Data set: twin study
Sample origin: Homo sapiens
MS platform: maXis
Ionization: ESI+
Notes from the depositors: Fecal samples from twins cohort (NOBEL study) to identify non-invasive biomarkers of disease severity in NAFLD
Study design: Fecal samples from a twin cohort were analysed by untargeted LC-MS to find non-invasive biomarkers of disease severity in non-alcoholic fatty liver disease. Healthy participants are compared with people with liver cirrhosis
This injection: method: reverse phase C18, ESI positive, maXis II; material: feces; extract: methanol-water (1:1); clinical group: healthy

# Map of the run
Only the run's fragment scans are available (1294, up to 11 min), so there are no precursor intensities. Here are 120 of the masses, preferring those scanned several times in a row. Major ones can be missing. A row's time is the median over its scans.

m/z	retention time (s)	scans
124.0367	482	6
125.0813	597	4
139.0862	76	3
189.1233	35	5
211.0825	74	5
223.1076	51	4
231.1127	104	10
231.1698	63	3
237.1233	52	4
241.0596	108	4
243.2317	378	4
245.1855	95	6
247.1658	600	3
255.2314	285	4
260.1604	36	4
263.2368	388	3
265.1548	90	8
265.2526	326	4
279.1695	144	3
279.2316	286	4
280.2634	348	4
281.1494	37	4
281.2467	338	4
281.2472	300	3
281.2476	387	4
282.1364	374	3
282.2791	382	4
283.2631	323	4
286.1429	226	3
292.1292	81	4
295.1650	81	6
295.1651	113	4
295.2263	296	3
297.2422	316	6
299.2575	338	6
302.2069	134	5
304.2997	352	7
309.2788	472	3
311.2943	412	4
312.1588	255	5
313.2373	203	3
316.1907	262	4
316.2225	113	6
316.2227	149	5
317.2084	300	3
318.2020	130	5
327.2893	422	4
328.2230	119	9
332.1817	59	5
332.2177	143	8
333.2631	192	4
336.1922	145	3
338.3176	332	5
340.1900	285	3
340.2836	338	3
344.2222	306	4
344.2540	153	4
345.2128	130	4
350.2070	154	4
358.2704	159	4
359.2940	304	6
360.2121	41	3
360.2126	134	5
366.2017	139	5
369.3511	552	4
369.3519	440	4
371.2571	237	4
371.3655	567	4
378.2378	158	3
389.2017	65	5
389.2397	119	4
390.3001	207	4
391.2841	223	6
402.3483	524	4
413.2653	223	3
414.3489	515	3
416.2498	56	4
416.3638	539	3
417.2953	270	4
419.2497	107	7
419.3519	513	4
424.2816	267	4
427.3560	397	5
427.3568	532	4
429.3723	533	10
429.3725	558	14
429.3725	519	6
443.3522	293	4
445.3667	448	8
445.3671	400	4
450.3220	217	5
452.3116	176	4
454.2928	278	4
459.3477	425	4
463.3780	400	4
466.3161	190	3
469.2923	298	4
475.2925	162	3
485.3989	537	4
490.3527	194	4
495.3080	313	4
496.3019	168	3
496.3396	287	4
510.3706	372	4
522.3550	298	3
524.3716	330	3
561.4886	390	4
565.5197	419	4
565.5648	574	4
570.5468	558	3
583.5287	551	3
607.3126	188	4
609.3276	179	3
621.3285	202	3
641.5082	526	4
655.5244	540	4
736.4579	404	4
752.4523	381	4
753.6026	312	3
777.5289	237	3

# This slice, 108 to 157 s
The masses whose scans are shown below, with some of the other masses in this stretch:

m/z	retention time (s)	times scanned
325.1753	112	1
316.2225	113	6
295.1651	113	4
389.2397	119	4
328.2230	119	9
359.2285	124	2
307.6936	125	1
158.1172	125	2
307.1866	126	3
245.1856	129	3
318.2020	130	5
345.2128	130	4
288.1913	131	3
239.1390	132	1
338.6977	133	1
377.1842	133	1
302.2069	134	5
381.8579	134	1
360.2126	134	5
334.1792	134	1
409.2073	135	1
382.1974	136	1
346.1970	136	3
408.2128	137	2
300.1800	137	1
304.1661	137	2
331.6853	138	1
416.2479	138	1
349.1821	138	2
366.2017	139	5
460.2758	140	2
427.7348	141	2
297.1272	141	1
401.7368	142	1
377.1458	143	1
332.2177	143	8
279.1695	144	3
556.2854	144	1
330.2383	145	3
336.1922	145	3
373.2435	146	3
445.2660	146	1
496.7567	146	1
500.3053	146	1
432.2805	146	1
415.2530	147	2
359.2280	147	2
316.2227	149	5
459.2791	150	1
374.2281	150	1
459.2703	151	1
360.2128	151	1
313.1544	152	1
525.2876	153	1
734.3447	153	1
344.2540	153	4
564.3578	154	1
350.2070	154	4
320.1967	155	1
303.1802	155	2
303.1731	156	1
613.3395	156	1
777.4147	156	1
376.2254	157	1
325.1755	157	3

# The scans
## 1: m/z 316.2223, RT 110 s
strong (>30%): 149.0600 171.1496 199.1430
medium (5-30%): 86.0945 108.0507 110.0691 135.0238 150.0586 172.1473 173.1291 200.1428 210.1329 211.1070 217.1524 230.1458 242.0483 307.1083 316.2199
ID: Tentative composition C15H30N3O4+.

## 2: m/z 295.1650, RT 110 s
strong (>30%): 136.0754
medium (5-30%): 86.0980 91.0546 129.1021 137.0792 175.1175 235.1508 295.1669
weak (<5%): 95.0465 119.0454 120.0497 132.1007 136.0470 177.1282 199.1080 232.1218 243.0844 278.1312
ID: C15H23N2O4+; most likely C15H22N2O4 as [M+H]+. No structure assigned. (p = 0.89). Likely class: Carboxylic acids and derivatives. This scan alone may not settle the call.
Peaks:
  91.0546: C7H7+
  129.1021: C6H13N2O+ (C9H10O3 lost)
  136.0754: C8H10NO+ (C7H13NO3 lost)
  295.1669: C15H23N2O4+ precursor

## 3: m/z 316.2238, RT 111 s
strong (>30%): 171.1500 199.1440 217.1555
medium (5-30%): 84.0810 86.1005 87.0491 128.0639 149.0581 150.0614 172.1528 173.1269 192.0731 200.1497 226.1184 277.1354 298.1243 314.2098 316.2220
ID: Tentative composition C15H30N3O4+. This scan alone may not settle the call.

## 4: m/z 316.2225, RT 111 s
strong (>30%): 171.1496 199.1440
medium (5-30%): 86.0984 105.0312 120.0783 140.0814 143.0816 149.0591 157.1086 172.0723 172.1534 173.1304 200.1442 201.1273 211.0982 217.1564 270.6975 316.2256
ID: Tentative composition C15H30N3O4+.

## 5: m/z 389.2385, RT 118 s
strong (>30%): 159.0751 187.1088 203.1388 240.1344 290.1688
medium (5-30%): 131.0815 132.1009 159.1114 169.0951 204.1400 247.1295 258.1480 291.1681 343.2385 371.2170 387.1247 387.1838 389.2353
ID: C17H33N4O6+; most likely C17H32N4O6 as [M+H]+. No structure assigned. (p = 0.97). Likely class: Polypeptides.
Possible structures for C17H32N4O6 [M+H]+ (probability):
  6% CC(C)CC(NC(=O)C(C)NC(=O)C(CO)NC(=O)C(N)C(C)C)C(=O)O (in silico)
  4% CCC(C)C(NC(=O)C(C)NC(=O)C(CO)NC(=O)C(N)C(C)C)C(=O)O (in silico)
  90% not listed
Peaks:
  131.0815: C5H11N2O2+
  132.1009: C6H14NO2+
  159.0751: C6H11N2O3+
  159.1114: C7H15N2O2+
  187.1088: C11H13N3+•
  203.1388: C9H19N2O3+ (C8H14N2O3 lost)
  258.1480: C16H20NO2+
  290.1688: C12H24N3O5+ (C5H9NO lost)
  291.1681: C16H23N2O3+
  389.2353: C17H33N4O6+ precursor

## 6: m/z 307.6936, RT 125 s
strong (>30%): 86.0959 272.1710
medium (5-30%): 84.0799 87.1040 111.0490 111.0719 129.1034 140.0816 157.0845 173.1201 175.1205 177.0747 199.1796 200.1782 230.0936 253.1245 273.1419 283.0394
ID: Small ions: 86.0959 C5H12N+, 84.0799 C5H10N+. Commonly read as 86.0959 (leucine or isoleucine immonium), 84.0799 (lysine or pipecolate immonium), though other structures fit.

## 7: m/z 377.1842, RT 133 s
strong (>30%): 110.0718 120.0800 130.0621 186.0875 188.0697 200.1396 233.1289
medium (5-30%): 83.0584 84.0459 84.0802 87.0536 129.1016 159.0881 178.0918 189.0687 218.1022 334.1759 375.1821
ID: Small ions: 129.1016 C6H13N2O+, 120.0800 C8H10N+, 84.0802 C5H10N+. Commonly read as 120.0800 (phenylalanine immonium), 84.0802 (lysine or pipecolate immonium), though other structures fit.

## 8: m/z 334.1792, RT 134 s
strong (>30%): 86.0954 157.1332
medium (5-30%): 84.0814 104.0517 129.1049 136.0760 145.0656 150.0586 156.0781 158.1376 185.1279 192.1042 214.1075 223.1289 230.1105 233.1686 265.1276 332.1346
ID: Small ions: 157.1332 C8H17N2O+.

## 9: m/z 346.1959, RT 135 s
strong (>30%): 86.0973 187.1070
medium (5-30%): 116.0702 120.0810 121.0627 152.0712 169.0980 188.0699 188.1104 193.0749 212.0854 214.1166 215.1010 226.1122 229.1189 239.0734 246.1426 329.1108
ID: Composition C15H28N3O6+; not identified further. This scan alone may not settle the call.

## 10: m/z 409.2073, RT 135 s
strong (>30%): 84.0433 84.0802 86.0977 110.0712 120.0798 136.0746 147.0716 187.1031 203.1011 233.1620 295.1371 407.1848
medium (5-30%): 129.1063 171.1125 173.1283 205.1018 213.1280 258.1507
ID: Small ions: 171.1125 C8H15N2O2+, 120.0798 C8H10N+, 84.0802 C5H10N+. Commonly read as 120.0798 (phenylalanine immonium), 84.0802 (lysine or pipecolate immonium), though other structures fit.

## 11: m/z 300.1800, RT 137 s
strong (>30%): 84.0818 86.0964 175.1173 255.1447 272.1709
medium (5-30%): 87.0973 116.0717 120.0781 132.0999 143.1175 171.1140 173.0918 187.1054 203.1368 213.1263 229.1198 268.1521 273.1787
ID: Small ions: 143.1175 C7H15N2O+, 86.0964 C5H12N+. Commonly read as 86.0964 (leucine or isoleucine immonium), though other structures fit.

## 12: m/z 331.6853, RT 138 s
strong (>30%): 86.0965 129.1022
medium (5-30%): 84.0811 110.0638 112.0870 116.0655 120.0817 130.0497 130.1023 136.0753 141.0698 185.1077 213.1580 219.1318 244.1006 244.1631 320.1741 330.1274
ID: Small ions: 130.0497 C5H8NO3+, 129.1022 C6H13N2O+, 86.0965 C5H12N+, 84.0811 C5H10N+. Commonly read as 86.0965 (leucine or isoleucine immonium), 84.0811 (lysine or pipecolate immonium), though other structures fit.

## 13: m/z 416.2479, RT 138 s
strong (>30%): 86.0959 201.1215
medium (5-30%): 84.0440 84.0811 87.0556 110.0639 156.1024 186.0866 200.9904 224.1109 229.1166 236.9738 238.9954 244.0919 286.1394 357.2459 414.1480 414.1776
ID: Small ions: 87.0556 C3H7N2O+, 86.0959 C5H12N+, 84.0811 C5H10N+, 84.0440 C4H6NO+. Commonly read as 86.0959 (leucine or isoleucine immonium), 84.0811 (lysine or pipecolate immonium), 84.0440 (glutamate or glutamine fragment), though other structures fit.

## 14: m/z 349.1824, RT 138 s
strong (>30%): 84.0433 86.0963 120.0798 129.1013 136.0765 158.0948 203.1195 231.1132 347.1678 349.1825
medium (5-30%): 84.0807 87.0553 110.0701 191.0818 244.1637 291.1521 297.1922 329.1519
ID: Small ions: 120.0798 C8H10N+, 87.0553 C3H7N2O+, 86.0963 C5H12N+, 84.0807 C5H10N+. Commonly read as 120.0798 (phenylalanine immonium), 86.0963 (leucine or isoleucine immonium), 84.0807 (lysine or pipecolate immonium), though other structures fit.

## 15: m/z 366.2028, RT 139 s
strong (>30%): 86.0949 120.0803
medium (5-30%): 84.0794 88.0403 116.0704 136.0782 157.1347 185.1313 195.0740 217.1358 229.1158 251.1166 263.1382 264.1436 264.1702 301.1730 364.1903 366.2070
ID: Tentative composition C18H28N3O5+. This scan alone may not settle the call.

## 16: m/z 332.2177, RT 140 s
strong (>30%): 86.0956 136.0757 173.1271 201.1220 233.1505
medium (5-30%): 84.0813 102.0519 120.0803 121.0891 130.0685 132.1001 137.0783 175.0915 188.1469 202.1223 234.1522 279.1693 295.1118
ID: Tentative composition C15H30N3O5+. This scan alone may not settle the call. (p = 0.78).
Possible structures for C15H29N3O5 [M+H]+ (probability):
  10% Ser-Ile-Ile, CCC(C)C(NC(=O)C(NC(=O)C(N)CO)C(C)CC)C(=O)O
  8% Ser-Leu-Leu, CC(C)CC(NC(=O)C(CC(C)C)NC(=O)C(N)CO)C(=O)O
  7% Thr-Val-Leu, CC(C)CC(NC(=O)C(NC(=O)C(N)C(C)O)C(C)C)C(=O)O
  7% Ser-Leu-Ile, CCC(C)C(NC(=O)C(CC(C)C)NC(=O)C(N)CO)C(=O)O
  7% Ser-Ile-Leu, CCC(C)C(NC(=O)C(N)CO)C(=O)NC(CC(C)C)C(=O)O
  61% not listed
Peaks:
  84.0813: C5H10N+
  86.0956: C5H12N+
  120.0803: C8H10N+
  121.0891: C8H11N+•
  136.0757: C8H10NO+
  173.1271: C8H17N2O2+ (C7H13NO3 lost)
  201.1220: C9H17N2O3+ (C6H13NO2 lost)
  202.1223: C13H16NO+
  233.1505: C13H19N3O+•
  279.1693: C15H23N2O3+ (2 H2O + NH3 lost)

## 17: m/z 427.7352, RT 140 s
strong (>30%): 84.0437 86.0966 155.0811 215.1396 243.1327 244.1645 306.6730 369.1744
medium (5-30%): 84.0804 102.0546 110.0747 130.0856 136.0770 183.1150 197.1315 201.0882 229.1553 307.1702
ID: Small ions: 155.0811 C7H11N2O2+, 130.0856 C6H12NO2+, 102.0546 C4H8NO2+, 86.0966 C5H12N+, 84.0804 C5H10N+, 84.0437 C4H6NO+. Commonly read as 86.0966 (leucine or isoleucine immonium), 84.0804 (lysine or pipecolate immonium), 84.0437 (glutamate or glutamine fragment), though other structures fit.

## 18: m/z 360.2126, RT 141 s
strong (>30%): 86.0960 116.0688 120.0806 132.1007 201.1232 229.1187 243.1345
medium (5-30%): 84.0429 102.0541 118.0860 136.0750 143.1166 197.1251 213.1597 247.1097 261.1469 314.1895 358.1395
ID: Tentative composition C16H30N3O6+. (p = 0.55).
Possible structures for C16H29N3O6 [M+H]+ (probability):
  14% Ile-Glu-Val, CCC(C)C(N)C(=O)NC(CCC(=O)O)C(=O)NC(C(=O)O)C(C)C
  8% Leu-Glu-Val, CC(C)CC(N)C(=O)NC(CCC(=O)O)C(=O)NC(C(=O)O)C(C)C
  5% Glu-Val-Leu, CC(C)CC(NC(=O)C(NC(=O)C(N)CCC(=O)O)C(C)C)C(=O)O
  5% Val-Glu-Ile, CCC(C)C(NC(=O)C(CCC(=O)O)NC(=O)C(N)C(C)C)C(=O)O
  68% not listed
Peaks:
  86.0960: C5H12N+
  102.0541: C4H8NO2+
  118.0860: C5H12NO2+
  120.0806: C8H10N+
  132.1007: C6H14NO2+
  136.0750: C8H10NO+
  143.1166: C7H15N2O+
  201.1232: C9H17N2O3+ (C7H13NO3 lost)
  213.1597: C11H21N2O2+ (C5H9NO4 lost)
  261.1469: C14H19N3O2+•

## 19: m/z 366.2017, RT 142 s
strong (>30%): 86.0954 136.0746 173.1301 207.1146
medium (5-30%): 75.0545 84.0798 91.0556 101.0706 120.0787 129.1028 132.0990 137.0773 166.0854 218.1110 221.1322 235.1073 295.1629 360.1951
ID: C18H28N3O5+; most likely C18H27N3O5 as [M+H]+. No structure assigned. (p = 0.83).
Possible structures for C18H27N3O5 [M+H]+ (probability):
  22% Tyr-Ala-Leu, CC(C)CC(NC(=O)C(C)NC(=O)C(N)Cc1ccc(O)cc1)C(=O)O
  9% Ala-Tyr-Leu, CC(C)CC(NC(=O)C(Cc1ccc(O)cc1)NC(=O)C(C)N)C(=O)O
  7% Ala-Tyr-Ile, CCC(C)C(NC(=O)C(Cc1ccc(O)cc1)NC(=O)C(C)N)C(=O)O
  6% Tyr-Ala-Ile, CCC(C)C(NC(=O)C(C)NC(=O)C(N)Cc1ccc(O)cc1)C(=O)O
  4% Tyr-Leu-Ala, CC(C)CC(NC(=O)C(N)Cc1ccc(O)cc1)C(=O)NC(C)C(=O)O
  52% not listed
Peaks:
  75.0545: C2H7N2O+
  84.0798: C5H10N+
  86.0954: C5H12N+
  101.0706: C4H9N2O+
  136.0746: C8H10NO+
  166.0854: C9H12NO2+
  221.1322: C17H17+
  235.1073: C12H15N2O3+ (C6H13NO2 lost)
  295.1629: C15H23N2O4+ (C3H5NO lost)

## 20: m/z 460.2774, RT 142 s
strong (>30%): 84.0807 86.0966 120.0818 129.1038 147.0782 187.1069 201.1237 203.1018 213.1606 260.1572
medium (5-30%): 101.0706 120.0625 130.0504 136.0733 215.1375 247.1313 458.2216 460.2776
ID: Small ions: 101.0706 C4H9N2O+, 86.0966 C5H12N+, 84.0807 C5H10N+. Commonly read as 86.0966 (leucine or isoleucine immonium), 84.0807 (lysine or pipecolate immonium), though other structures fit.

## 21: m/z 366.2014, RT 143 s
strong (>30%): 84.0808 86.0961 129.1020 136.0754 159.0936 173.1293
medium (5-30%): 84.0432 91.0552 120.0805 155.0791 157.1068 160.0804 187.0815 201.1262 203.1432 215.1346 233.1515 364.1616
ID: Tentative composition C18H28N3O5+. (p = 0.55).
Possible structures for C18H27N3O5 [M+H]+ (probability):
  8% Ser-Leu-Phe, CC(C)CC(NC(=O)C(N)CO)C(=O)NC(Cc1ccccc1)C(=O)O
  6% Ser-Ile-Phe, CCC(C)C(NC(=O)C(N)CO)C(=O)NC(Cc1ccccc1)C(=O)O
  5% Leu-Ser-Phe, CC(C)CC(N)C(=O)NC(CO)C(=O)NC(Cc1ccccc1)C(=O)O
  3% Tyr-Ala-Ile, CCC(C)C(NC(=O)C(C)NC(=O)C(N)Cc1ccc(O)cc1)C(=O)O
  78% not listed
Peaks:
  84.0432: C4H6NO+
  84.0808: C5H10N+
  86.0961: C5H12N+
  120.0805: C8H10N+
  129.1020: C6H13N2O+
  136.0754: C8H10NO+
  201.1262: C14H17O+ (C4H11N3O4 lost)
  203.1432: C14H19O+ (C4H9N3O4 lost)
  233.1515: C13H19N3O+•

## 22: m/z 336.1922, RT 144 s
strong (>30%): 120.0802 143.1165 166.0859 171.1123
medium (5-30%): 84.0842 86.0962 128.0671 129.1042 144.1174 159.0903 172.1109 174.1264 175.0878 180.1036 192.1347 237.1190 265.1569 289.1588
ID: Tentative composition C17H26N3O4+. (p = 0.56).
Possible structures for C17H25N3O4 [M+H]+ (probability):
  39% Gly-Leu-Phe, CC(C)CC(NC(=O)CN)C(=O)NC(Cc1ccccc1)C(=O)O
  4% Leu-Gly-Phe, CC(C)CC(N)C(=O)NCC(=O)NC(Cc1ccccc1)C(=O)O
  57% not listed
Peaks:
  86.0962: C5H12N+
  120.0802: C8H10N+
  143.1165: C7H15N2O+ (C10H11NO3 lost)
  159.0903: C10H11N2+ (C7H15NO4 lost)
  166.0859: C9H12NO2+ (C8H14N2O2 lost)
  171.1123: C8H15N2O2+ (C9H11NO2 lost)
  172.1109: C12H14N+ (C5H12N2O4 lost)
  174.1264: C12H16N+ (C5H10N2O4 lost)
  265.1569: C17H19N3+•

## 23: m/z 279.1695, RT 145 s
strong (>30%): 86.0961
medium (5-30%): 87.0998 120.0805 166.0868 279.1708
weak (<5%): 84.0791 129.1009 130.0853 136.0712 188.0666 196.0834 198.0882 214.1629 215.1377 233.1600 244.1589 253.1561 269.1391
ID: C15H23N2O3+; most likely C15H22N2O3 as [M+H]+. No structure assigned. (p = 0.86). Likely class: Carboxylic acids and derivatives. This scan alone may not settle the call.
Peaks:
  86.0961: C5H12N+ (C10H11NO3 lost)
  120.0805: C8H10N+ (C7H13NO3 lost)
  279.1708: C15H23N2O3+ precursor

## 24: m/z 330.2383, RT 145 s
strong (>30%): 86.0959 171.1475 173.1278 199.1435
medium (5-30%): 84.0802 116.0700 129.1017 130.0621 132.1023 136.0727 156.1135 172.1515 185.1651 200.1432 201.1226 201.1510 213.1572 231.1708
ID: C16H32N3O4+; most likely C16H31N3O4 as [M+H]+. No structure assigned. (p = 0.95).
Possible structures for C16H31N3O4 [M+H]+ (probability):
  16% Val-Val-Ile, CCC(C)C(NC(=O)C(NC(=O)C(N)C(C)C)C(C)C)C(=O)O
  12% Val-Val-Leu, CC(C)CC(NC(=O)C(NC(=O)C(N)C(C)C)C(C)C)C(=O)O
  72% not listed
Peaks:
  84.0802: C5H10N+
  86.0959: C5H12N+
  116.0700: C5H10NO2+
  129.1017: C6H13N2O+
  132.1023: C6H14NO2+ (C10H18N2O2 lost)
  173.1278: C8H17N2O2+ (C8H15NO2 lost)
  185.1651: C10H21N2O+ (C6H11NO3 lost)
  199.1435: C10H19N2O2+ (C6H13NO2 lost)
  200.1432: C14H18N+
  201.1226: C9H17N2O3+ (C7H15NO lost)

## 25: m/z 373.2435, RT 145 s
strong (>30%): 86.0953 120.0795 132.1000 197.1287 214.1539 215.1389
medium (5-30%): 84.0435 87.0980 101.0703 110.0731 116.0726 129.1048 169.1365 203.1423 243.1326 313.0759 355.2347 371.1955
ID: Tentative composition C17H33N4O5+. (p = 0.55).
Possible structures for C17H32N4O5 [M+H]+ (probability):
  5% Leu-Gln-Leu, CC(C)CC(N)C(=O)NC(CCC(N)=O)C(=O)NC(CC(C)C)C(=O)O
  4% CCC(C)C(NC(=O)C(NC(=O)C(CCN)NC=O)C(C)CC)C(=O)O (in silico)
  3% Gln-Ile-Ile, CCC(C)C(NC(=O)C(NC(=O)C(N)CCC(N)=O)C(C)CC)C(=O)O
  88% not listed
Peaks:
  84.0435: C4H6NO+
  86.0953: C5H12N+
  101.0703: C4H9N2O+
  120.0795: C8H10N+
  197.1287: C10H17N2O2+ (C7H16N2O3 lost)
  203.1423: C14H19O+
  214.1539: C10H20N3O2+ (C7H13NO3 lost)
  215.1389: C10H19N2O3+ (C7H14N2O2 lost)
  243.1326: C11H19N2O4+ (C6H14N2O lost)

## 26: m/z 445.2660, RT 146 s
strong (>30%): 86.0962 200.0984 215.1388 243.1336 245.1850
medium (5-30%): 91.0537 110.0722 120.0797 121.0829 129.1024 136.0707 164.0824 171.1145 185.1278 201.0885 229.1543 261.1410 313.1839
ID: Small ions: 129.1024 C6H13N2O+, 120.0797 C8H10N+, 91.0537 C7H7+, 86.0962 C5H12N+. Commonly read as 120.0797 (phenylalanine immonium), 86.0962 (leucine or isoleucine immonium), though other structures fit.

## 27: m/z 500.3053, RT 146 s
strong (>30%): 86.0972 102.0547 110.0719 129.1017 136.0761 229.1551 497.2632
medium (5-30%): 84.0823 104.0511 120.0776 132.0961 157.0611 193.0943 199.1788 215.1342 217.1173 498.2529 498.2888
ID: Small ions: 129.1017 C6H13N2O+, 102.0547 C4H8NO2+.

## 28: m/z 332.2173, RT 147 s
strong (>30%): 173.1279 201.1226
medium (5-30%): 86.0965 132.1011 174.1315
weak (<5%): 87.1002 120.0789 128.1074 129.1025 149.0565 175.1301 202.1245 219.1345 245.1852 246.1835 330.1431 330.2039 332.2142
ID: C15H30N3O5+; most likely C15H29N3O5 as [M+H]+. No structure assigned. (p = 0.97). Likely class: Carboxylic acids and derivatives.
Possible structures for C15H29N3O5 [M+H]+ (probability):
  16% Ser-Ile-Ile, CCC(C)C(NC(=O)C(NC(=O)C(N)CO)C(C)CC)C(=O)O
  10% Ser-Ile-Leu, CCC(C)C(NC(=O)C(N)CO)C(=O)NC(CC(C)C)C(=O)O
  4% Ser-Leu-Leu, CC(C)CC(NC(=O)C(CC(C)C)NC(=O)C(N)CO)C(=O)O
  4% Ser-Leu-Ile, CCC(C)C(NC(=O)C(CC(C)C)NC(=O)C(N)CO)C(=O)O
  66% not listed
Peaks:
  86.0965: C5H12N+
  132.1011: C6H14NO2+
  173.1279: C8H17N2O2+ (C7H13NO3 lost)
  201.1226: C9H17N2O3+ (C6H13NO2 lost)
  245.1852: C12H25N2O3+ (C3H5NO2 lost)
  332.2142: C15H30N3O5+ precursor

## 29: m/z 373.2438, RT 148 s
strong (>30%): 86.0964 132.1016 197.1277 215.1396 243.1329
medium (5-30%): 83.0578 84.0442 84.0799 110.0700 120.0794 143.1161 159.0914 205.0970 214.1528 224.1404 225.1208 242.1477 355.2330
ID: [M+H]+ of C17H32N4O5; a weak lead is Gln-Leu-Ile, CCC(C)C(NC(=O)C(CC(C)C)NC(=O)C(N)CCC(N)=O)C(=O)O or something close to it. (p = 0.51).
Peaks:
  84.0442: C4H6NO+
  84.0799: C5H10N+
  86.0964: C5H12N+
  110.0700: C5H8N3+
  120.0794: C8H10N+
  132.1016: C6H14NO2+
  159.0914: C10H11N2+
  197.1277: C10H17N2O2+ (C7H16N2O3 lost)
  205.0970: C11H13N2O2+
  224.1404: C13H20O3+•
  243.1329: C11H19N2O4+ (C6H14N2O lost)
  355.2330: C17H31N4O4+ (H2O lost)

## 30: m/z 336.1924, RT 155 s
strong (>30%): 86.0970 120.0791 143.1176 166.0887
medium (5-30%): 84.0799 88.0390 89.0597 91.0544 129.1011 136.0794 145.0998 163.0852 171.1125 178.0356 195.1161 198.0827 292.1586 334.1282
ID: C17H26N3O4+; most likely C17H25N3O4 as [M+H]+. No structure assigned. This scan alone may not settle the call. (p = 0.90).
Possible structures for C17H25N3O4 [M+H]+ (probability):
  7% Gly-Phe-Ile, CCC(C)C(NC(=O)C(Cc1ccccc1)NC(=O)CN)C(=O)O
  5% Phe-Gly-Ile, CCC(C)C(NC(=O)CNC(=O)C(N)Cc1ccccc1)C(=O)O
  5% Phe-Gly-Leu, CC(C)CC(NC(=O)CNC(=O)C(N)Cc1ccccc1)C(=O)O
  5% Gly-Phe-Leu, CC(C)CC(NC(=O)C(Cc1ccccc1)NC(=O)CN)C(=O)O
  3% Gly-Leu-Phe, CC(C)CC(NC(=O)CN)C(=O)NC(Cc1ccccc1)C(=O)O
  75% not listed
Peaks:
  84.0799: C5H10N+
  86.0970: C5H12N+
  88.0390: C3H6NO2+
  91.0544: C7H7+
  129.1011: C6H13N2O+
  143.1176: C7H15N2O+ (C10H11NO3 lost)
  145.0998: C11H13+ (C6H13N3O4 lost)
  163.0852: C9H11N2O+ (C8H15NO3 lost)
  171.1125: C8H15N2O2+ (C9H11NO2 lost)
  195.1161: C15H15+

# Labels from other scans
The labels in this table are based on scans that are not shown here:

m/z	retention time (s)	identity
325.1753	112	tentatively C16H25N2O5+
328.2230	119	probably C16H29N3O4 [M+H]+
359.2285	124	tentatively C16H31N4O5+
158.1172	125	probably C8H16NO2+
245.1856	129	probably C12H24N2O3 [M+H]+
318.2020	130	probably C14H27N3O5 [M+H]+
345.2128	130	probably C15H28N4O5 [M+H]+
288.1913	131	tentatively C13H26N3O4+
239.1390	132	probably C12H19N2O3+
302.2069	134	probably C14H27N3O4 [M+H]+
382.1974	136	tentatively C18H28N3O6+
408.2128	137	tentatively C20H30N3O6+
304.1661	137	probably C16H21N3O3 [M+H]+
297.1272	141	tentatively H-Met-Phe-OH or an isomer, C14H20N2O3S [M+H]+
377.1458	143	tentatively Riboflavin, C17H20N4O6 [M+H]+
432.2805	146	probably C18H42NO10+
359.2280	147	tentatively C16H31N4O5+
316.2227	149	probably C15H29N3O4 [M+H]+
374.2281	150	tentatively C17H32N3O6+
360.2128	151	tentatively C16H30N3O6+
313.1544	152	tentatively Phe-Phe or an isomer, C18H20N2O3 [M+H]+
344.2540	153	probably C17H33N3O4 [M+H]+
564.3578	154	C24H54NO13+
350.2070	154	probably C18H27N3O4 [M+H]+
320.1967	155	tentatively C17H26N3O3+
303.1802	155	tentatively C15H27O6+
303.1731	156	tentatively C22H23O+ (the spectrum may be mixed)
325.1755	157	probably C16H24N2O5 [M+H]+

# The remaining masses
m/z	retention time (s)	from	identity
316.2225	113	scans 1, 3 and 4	tentatively C15H30N3O4+
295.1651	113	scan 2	probably C15H22N2O4 [M+H]+
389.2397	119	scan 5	probably C17H32N4O6 [M+H]+
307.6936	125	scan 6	no label
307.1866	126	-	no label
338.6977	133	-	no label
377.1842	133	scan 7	no label
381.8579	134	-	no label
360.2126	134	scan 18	tentatively C16H30N3O6+
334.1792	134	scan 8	no label
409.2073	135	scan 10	no label
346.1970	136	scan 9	probably C15H28N3O6+
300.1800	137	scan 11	no label
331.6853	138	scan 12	no label
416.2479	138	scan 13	no label
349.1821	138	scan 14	no label
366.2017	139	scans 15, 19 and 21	probably C18H27N3O5 [M+H]+
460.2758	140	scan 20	no label
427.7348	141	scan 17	no label
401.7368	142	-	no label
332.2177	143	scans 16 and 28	probably C15H29N3O5 [M+H]+
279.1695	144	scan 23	probably C15H22N2O3 [M+H]+
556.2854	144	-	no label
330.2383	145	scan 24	probably C16H31N3O4 [M+H]+
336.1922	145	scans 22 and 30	probably C17H25N3O4 [M+H]+
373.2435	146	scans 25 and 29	tentatively Gln-Leu-Ile or an isomer, C17H32N4O5 [M+H]+
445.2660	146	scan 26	no label
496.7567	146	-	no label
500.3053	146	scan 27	no label
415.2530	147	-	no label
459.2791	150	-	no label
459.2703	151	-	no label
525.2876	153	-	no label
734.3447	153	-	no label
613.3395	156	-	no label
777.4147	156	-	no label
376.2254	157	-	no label